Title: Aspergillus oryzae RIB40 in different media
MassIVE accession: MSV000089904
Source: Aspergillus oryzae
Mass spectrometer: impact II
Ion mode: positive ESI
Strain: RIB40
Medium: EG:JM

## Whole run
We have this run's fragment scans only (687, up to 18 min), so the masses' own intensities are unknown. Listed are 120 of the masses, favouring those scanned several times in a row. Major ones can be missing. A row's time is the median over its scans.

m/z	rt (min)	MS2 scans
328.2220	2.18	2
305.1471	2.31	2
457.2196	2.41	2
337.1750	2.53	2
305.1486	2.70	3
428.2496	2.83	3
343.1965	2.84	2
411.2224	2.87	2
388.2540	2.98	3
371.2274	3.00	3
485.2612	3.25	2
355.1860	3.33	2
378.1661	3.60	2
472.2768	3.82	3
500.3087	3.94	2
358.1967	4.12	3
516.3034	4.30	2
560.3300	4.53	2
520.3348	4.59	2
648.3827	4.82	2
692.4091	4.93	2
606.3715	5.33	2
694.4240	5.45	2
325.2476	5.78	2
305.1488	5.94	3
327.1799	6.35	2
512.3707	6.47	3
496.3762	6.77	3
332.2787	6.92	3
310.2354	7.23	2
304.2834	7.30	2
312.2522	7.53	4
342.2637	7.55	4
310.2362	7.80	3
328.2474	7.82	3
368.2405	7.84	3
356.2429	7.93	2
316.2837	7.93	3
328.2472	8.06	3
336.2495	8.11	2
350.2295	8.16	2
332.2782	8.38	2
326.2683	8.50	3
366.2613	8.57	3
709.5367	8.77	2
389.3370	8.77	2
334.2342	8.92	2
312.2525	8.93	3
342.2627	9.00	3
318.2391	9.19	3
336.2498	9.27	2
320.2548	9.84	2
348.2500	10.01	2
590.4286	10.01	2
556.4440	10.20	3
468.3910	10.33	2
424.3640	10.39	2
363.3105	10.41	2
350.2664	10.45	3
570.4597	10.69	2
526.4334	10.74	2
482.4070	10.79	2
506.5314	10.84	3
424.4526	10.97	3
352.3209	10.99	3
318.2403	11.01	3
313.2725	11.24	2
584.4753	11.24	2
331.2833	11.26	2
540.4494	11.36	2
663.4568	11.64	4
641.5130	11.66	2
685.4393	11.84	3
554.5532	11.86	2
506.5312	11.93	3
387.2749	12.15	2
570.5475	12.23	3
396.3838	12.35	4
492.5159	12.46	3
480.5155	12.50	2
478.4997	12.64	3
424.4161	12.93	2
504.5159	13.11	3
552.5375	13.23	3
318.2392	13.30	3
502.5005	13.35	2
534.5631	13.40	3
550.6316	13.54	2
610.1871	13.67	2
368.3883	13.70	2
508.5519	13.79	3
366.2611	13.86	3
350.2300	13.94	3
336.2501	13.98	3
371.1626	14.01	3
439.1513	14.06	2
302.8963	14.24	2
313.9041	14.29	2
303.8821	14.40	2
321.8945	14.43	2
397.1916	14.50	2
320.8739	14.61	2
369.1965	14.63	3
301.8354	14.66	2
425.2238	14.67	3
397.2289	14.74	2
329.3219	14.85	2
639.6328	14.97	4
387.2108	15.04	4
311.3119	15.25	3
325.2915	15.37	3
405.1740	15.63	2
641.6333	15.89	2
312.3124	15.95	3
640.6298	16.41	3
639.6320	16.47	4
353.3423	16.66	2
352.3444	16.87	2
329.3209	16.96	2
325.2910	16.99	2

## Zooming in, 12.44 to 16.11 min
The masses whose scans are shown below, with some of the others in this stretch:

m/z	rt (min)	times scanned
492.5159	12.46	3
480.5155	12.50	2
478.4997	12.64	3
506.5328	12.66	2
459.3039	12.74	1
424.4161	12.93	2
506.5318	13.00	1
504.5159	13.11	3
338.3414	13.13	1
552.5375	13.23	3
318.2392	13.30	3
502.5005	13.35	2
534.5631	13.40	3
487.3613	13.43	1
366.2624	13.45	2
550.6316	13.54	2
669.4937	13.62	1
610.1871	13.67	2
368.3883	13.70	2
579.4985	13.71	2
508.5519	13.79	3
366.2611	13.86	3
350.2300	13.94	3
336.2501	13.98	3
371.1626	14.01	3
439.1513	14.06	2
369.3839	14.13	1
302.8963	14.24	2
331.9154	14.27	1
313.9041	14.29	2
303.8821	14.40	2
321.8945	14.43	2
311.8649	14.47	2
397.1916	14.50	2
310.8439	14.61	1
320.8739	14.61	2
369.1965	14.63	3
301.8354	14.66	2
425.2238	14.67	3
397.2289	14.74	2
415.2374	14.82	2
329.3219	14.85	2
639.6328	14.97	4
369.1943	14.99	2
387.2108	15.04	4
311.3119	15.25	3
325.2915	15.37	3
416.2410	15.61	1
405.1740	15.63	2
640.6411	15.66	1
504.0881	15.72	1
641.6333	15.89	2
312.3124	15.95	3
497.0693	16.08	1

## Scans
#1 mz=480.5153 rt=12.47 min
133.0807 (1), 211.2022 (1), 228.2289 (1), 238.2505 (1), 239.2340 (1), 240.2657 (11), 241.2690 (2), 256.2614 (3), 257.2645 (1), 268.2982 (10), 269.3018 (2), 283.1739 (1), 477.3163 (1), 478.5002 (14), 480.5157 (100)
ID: Ion formula probably C32H66NO+.

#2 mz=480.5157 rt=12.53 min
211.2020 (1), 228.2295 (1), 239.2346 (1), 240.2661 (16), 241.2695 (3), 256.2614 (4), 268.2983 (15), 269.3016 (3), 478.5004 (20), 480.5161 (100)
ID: Ion formula probably C32H66NO+.

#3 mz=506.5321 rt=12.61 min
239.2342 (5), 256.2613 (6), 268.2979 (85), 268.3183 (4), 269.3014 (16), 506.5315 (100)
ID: Ion formula probably C34H68NO+.

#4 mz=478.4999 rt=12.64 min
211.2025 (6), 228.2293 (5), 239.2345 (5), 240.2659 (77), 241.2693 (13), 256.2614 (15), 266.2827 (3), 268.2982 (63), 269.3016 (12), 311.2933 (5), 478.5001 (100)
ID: Ion formula probably C32H64NO+.

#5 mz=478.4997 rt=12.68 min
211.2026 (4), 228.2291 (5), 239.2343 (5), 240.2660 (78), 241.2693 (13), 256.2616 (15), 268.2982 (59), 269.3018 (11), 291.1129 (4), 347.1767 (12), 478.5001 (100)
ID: Ion formula probably C32H64NO+.

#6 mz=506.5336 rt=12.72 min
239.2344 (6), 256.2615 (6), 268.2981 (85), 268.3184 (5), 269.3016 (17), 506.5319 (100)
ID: Ion formula probably C34H68NO+.

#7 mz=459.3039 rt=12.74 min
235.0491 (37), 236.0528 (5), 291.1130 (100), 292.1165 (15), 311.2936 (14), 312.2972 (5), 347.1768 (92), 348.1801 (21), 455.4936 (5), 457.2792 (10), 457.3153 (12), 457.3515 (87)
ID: Likely formula C28H43O3P ([M+H]+, ion C28H44O3P+).

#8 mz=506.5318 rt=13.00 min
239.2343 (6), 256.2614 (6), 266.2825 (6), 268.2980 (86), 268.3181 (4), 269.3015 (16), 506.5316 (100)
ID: Ion formula probably C34H68NO+.

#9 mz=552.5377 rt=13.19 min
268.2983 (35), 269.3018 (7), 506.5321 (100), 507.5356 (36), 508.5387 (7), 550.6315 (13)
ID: Likely formula C35H69NO3 ([M+H]+, ion C35H70NO3+).

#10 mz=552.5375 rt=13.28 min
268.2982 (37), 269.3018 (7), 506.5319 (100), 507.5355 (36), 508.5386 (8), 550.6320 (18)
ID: Likely formula C35H69NO3 ([M+H]+, ion C35H70NO3+).

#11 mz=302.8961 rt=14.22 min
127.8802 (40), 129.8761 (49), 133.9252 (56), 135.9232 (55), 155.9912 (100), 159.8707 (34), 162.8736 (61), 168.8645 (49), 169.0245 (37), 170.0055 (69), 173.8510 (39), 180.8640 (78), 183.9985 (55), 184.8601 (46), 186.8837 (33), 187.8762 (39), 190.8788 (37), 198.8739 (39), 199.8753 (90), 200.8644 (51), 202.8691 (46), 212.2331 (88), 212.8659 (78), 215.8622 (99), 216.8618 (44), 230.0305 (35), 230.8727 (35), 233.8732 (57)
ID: Reads as inorganic or metal-containing ion. (p = 0.65)

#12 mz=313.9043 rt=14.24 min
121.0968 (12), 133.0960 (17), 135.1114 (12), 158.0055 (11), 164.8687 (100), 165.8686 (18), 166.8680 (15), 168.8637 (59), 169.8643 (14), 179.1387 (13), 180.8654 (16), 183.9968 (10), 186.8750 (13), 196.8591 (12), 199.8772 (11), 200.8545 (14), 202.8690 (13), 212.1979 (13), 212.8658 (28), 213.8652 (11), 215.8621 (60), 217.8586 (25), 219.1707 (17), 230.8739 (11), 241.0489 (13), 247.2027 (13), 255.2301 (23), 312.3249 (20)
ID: Reads as inorganic or metal-containing ion. (p = 0.80)

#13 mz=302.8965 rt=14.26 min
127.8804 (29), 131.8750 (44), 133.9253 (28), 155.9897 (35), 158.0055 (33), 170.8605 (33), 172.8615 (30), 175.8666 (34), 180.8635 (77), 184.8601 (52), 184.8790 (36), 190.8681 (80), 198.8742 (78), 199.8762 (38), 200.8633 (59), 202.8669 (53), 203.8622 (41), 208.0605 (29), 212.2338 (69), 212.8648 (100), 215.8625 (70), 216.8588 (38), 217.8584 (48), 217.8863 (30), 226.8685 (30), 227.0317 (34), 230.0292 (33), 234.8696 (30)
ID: Reads as inorganic or metal-containing ion. (p = 0.65)

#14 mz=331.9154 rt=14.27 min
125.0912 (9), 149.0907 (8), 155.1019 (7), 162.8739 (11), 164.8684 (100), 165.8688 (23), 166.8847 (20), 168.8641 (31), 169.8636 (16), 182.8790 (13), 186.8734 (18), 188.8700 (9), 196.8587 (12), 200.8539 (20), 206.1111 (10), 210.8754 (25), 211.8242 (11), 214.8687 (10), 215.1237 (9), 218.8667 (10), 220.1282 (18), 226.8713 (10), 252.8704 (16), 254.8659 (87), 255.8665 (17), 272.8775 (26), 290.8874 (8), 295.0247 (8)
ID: Reads as inorganic or metal-containing ion. (p = 0.80)

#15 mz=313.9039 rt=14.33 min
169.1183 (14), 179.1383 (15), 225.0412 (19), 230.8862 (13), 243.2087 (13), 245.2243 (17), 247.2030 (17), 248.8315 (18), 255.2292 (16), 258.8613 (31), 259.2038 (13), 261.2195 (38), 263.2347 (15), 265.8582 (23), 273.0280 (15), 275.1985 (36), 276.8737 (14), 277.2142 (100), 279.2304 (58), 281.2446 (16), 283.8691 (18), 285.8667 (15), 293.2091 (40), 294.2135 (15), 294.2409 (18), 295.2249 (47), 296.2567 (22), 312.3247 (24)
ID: Reads as inorganic or metal-containing ion. A better scan would help confirm this. (p = 0.78)

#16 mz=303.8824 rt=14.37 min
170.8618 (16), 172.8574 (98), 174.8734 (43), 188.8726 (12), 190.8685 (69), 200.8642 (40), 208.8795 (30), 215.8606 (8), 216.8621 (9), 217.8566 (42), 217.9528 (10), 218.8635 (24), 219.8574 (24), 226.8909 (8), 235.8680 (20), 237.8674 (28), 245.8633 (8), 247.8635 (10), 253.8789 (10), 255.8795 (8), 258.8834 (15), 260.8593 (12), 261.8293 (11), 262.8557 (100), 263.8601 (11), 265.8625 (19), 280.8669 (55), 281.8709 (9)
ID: Reads as inorganic or metal-containing ion. (p = 0.80)

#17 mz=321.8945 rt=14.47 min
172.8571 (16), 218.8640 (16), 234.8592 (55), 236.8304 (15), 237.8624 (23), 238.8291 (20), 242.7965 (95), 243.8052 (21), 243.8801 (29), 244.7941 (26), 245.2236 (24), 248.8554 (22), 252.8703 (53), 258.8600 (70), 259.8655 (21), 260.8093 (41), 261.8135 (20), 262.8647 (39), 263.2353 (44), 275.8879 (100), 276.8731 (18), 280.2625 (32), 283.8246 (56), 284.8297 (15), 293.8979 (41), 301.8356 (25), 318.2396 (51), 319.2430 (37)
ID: Reads as inorganic or metal-containing ion. (p = 0.80)

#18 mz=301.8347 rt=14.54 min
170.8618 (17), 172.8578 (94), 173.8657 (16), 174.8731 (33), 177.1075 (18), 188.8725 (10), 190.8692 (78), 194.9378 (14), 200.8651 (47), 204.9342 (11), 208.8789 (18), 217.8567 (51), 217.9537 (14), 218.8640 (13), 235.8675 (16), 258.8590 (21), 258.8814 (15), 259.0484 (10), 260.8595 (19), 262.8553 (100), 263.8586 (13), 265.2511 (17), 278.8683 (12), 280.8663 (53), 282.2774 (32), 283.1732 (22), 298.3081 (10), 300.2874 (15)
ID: Reads as inorganic or metal-containing ion. (p = 0.80)

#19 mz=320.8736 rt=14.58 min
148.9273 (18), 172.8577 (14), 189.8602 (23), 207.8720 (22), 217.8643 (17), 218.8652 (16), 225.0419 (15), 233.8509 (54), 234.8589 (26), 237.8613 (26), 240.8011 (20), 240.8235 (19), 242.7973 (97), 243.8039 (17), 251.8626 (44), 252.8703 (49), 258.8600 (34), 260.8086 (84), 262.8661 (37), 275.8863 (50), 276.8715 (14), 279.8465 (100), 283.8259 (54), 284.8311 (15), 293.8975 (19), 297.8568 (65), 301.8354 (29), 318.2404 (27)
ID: Reads as inorganic or metal-containing ion. (p = 0.80)

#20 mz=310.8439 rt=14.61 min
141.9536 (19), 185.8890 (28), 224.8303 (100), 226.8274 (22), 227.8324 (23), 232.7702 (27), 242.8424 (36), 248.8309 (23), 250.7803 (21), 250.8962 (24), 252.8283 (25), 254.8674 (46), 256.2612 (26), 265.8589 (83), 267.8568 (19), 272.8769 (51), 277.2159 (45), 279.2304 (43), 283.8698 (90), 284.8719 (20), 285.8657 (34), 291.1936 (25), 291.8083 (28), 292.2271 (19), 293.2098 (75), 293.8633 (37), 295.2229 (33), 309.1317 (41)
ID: Reads as inorganic or metal-containing ion. (p = 0.80)

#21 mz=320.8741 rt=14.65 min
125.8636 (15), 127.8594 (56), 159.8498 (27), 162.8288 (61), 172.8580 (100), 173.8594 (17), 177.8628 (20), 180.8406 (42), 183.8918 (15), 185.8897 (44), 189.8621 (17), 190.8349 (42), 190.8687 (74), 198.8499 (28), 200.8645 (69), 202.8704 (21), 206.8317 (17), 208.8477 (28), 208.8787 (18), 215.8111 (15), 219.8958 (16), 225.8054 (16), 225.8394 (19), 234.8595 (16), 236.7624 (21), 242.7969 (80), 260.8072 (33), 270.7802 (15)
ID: Reads as inorganic or metal-containing ion. (p = 0.65)

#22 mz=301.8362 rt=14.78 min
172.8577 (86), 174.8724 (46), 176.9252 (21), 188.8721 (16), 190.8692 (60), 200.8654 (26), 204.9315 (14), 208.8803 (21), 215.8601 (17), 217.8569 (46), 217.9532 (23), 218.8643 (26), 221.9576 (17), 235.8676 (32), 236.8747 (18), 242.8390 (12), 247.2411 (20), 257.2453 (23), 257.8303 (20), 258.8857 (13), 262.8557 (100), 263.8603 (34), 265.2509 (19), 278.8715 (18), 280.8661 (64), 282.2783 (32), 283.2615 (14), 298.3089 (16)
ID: Reads as inorganic or metal-containing ion. (p = 0.80)

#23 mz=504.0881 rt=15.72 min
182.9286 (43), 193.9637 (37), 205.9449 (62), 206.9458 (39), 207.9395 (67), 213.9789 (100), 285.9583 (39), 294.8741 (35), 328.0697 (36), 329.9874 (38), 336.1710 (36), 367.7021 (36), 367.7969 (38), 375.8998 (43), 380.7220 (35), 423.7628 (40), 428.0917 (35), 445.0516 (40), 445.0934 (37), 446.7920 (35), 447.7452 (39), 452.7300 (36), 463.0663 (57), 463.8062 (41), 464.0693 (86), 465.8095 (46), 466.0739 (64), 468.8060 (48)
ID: Reads as inorganic or metal-containing ion. (p = 0.65)

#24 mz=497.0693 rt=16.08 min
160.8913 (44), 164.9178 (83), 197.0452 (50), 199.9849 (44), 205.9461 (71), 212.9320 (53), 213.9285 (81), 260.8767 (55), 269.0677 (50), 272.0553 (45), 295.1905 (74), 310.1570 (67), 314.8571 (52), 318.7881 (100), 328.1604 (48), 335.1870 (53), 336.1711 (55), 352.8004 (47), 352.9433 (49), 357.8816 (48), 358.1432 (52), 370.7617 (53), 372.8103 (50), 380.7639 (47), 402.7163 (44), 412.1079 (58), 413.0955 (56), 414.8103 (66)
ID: Reads as inorganic or metal-containing ion. (p = 0.65)

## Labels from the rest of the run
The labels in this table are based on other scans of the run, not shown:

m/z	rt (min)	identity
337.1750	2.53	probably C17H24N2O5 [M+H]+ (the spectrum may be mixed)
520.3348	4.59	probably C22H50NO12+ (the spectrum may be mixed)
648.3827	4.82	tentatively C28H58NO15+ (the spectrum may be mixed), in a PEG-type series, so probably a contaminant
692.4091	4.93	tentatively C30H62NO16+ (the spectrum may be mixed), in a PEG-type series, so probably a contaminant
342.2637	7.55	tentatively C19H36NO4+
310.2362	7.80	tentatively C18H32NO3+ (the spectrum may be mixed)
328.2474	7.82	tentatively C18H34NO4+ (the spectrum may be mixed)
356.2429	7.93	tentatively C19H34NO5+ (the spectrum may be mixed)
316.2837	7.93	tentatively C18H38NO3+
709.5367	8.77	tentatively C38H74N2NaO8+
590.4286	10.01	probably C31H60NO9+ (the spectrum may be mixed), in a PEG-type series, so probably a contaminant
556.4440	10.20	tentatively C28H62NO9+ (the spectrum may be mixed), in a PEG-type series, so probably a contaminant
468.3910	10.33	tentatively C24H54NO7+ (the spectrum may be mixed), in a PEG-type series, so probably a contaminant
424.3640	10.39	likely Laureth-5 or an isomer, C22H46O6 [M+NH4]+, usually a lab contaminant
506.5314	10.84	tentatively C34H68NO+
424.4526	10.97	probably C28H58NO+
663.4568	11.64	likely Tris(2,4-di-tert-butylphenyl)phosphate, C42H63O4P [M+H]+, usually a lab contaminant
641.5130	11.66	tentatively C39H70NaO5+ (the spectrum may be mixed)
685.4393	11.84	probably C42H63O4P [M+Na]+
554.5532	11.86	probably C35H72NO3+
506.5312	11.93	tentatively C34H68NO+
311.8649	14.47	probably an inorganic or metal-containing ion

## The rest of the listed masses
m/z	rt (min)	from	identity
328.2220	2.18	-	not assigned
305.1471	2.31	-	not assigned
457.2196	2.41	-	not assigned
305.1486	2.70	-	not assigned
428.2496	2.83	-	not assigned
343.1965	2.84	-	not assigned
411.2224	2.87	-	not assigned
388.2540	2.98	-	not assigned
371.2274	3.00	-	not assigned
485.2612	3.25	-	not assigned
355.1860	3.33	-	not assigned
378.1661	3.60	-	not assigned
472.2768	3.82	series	probably a PEG-type polymer or detergent, one of a series 44.026 Da apart in neutral mass
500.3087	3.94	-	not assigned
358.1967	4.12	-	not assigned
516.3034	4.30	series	probably a PEG-type polymer or detergent, one of a series 44.026 Da apart in neutral mass
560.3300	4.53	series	probably a PEG-type polymer or detergent, one of a series 44.026 Da apart in neutral mass
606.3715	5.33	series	probably a PEG-type polymer or detergent, one of a series 44.026 Da apart in neutral mass
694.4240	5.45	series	probably a PEG-type polymer or detergent, one of a series 44.026 Da apart in neutral mass
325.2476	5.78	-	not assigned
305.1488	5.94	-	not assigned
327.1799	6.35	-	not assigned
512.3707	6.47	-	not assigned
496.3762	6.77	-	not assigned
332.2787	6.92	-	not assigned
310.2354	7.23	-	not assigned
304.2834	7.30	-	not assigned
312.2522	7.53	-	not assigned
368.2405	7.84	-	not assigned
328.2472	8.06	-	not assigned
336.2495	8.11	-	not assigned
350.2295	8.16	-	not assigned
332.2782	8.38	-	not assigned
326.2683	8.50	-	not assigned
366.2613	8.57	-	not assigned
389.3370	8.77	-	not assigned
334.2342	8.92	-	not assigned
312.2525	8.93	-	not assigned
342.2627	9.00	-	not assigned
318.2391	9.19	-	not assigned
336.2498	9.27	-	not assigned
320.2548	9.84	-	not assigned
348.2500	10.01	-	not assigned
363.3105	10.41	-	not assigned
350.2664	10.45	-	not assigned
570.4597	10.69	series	probably a PEG-type polymer or detergent, one of a series 44.026 Da apart in neutral mass
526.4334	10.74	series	probably a PEG-type polymer or detergent, one of a series 44.026 Da apart in neutral mass
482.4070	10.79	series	probably a PEG-type polymer or detergent, one of a series 44.026 Da apart in neutral mass
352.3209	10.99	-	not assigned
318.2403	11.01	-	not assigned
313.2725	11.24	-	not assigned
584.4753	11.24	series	probably a PEG-type polymer or detergent, one of a series 44.026 Da apart in neutral mass
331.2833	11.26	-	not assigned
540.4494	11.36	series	probably a PEG-type polymer or detergent, one of a series 44.026 Da apart in neutral mass
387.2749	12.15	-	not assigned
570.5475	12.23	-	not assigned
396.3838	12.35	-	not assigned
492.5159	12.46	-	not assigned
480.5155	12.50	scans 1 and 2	tentatively C32H66NO+
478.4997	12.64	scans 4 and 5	tentatively C32H64NO+
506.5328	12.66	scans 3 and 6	tentatively C34H68NO+
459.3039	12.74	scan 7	probably C28H43O3P [M+H]+
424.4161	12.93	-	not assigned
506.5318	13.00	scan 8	tentatively C34H68NO+
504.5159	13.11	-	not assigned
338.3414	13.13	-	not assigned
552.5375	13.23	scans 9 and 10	probably C35H69NO3 [M+H]+
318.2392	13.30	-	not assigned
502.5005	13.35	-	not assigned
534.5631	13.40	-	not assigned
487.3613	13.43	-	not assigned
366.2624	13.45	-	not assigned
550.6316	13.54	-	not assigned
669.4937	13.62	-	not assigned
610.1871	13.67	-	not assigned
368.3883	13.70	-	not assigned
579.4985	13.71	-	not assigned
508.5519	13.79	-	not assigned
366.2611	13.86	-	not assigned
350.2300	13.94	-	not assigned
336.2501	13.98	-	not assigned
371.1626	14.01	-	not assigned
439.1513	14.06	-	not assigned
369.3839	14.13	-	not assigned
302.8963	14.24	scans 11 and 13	probably an inorganic or metal-containing ion
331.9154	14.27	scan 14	probably an inorganic or metal-containing ion
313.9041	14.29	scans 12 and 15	probably an inorganic or metal-containing ion
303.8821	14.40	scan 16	probably an inorganic or metal-containing ion
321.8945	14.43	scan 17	probably an inorganic or metal-containing ion
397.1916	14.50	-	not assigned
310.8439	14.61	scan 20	probably an inorganic or metal-containing ion
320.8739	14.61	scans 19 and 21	probably an inorganic or metal-containing ion
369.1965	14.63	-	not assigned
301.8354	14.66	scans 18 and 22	probably an inorganic or metal-containing ion
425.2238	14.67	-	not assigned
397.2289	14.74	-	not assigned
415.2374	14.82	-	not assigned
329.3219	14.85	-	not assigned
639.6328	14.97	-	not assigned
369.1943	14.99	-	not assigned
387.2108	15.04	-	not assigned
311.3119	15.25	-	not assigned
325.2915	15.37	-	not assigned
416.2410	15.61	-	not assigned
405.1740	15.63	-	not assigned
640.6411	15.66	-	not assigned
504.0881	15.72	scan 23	probably an inorganic or metal-containing ion
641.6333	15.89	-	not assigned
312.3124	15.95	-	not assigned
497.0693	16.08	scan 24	probably an inorganic or metal-containing ion
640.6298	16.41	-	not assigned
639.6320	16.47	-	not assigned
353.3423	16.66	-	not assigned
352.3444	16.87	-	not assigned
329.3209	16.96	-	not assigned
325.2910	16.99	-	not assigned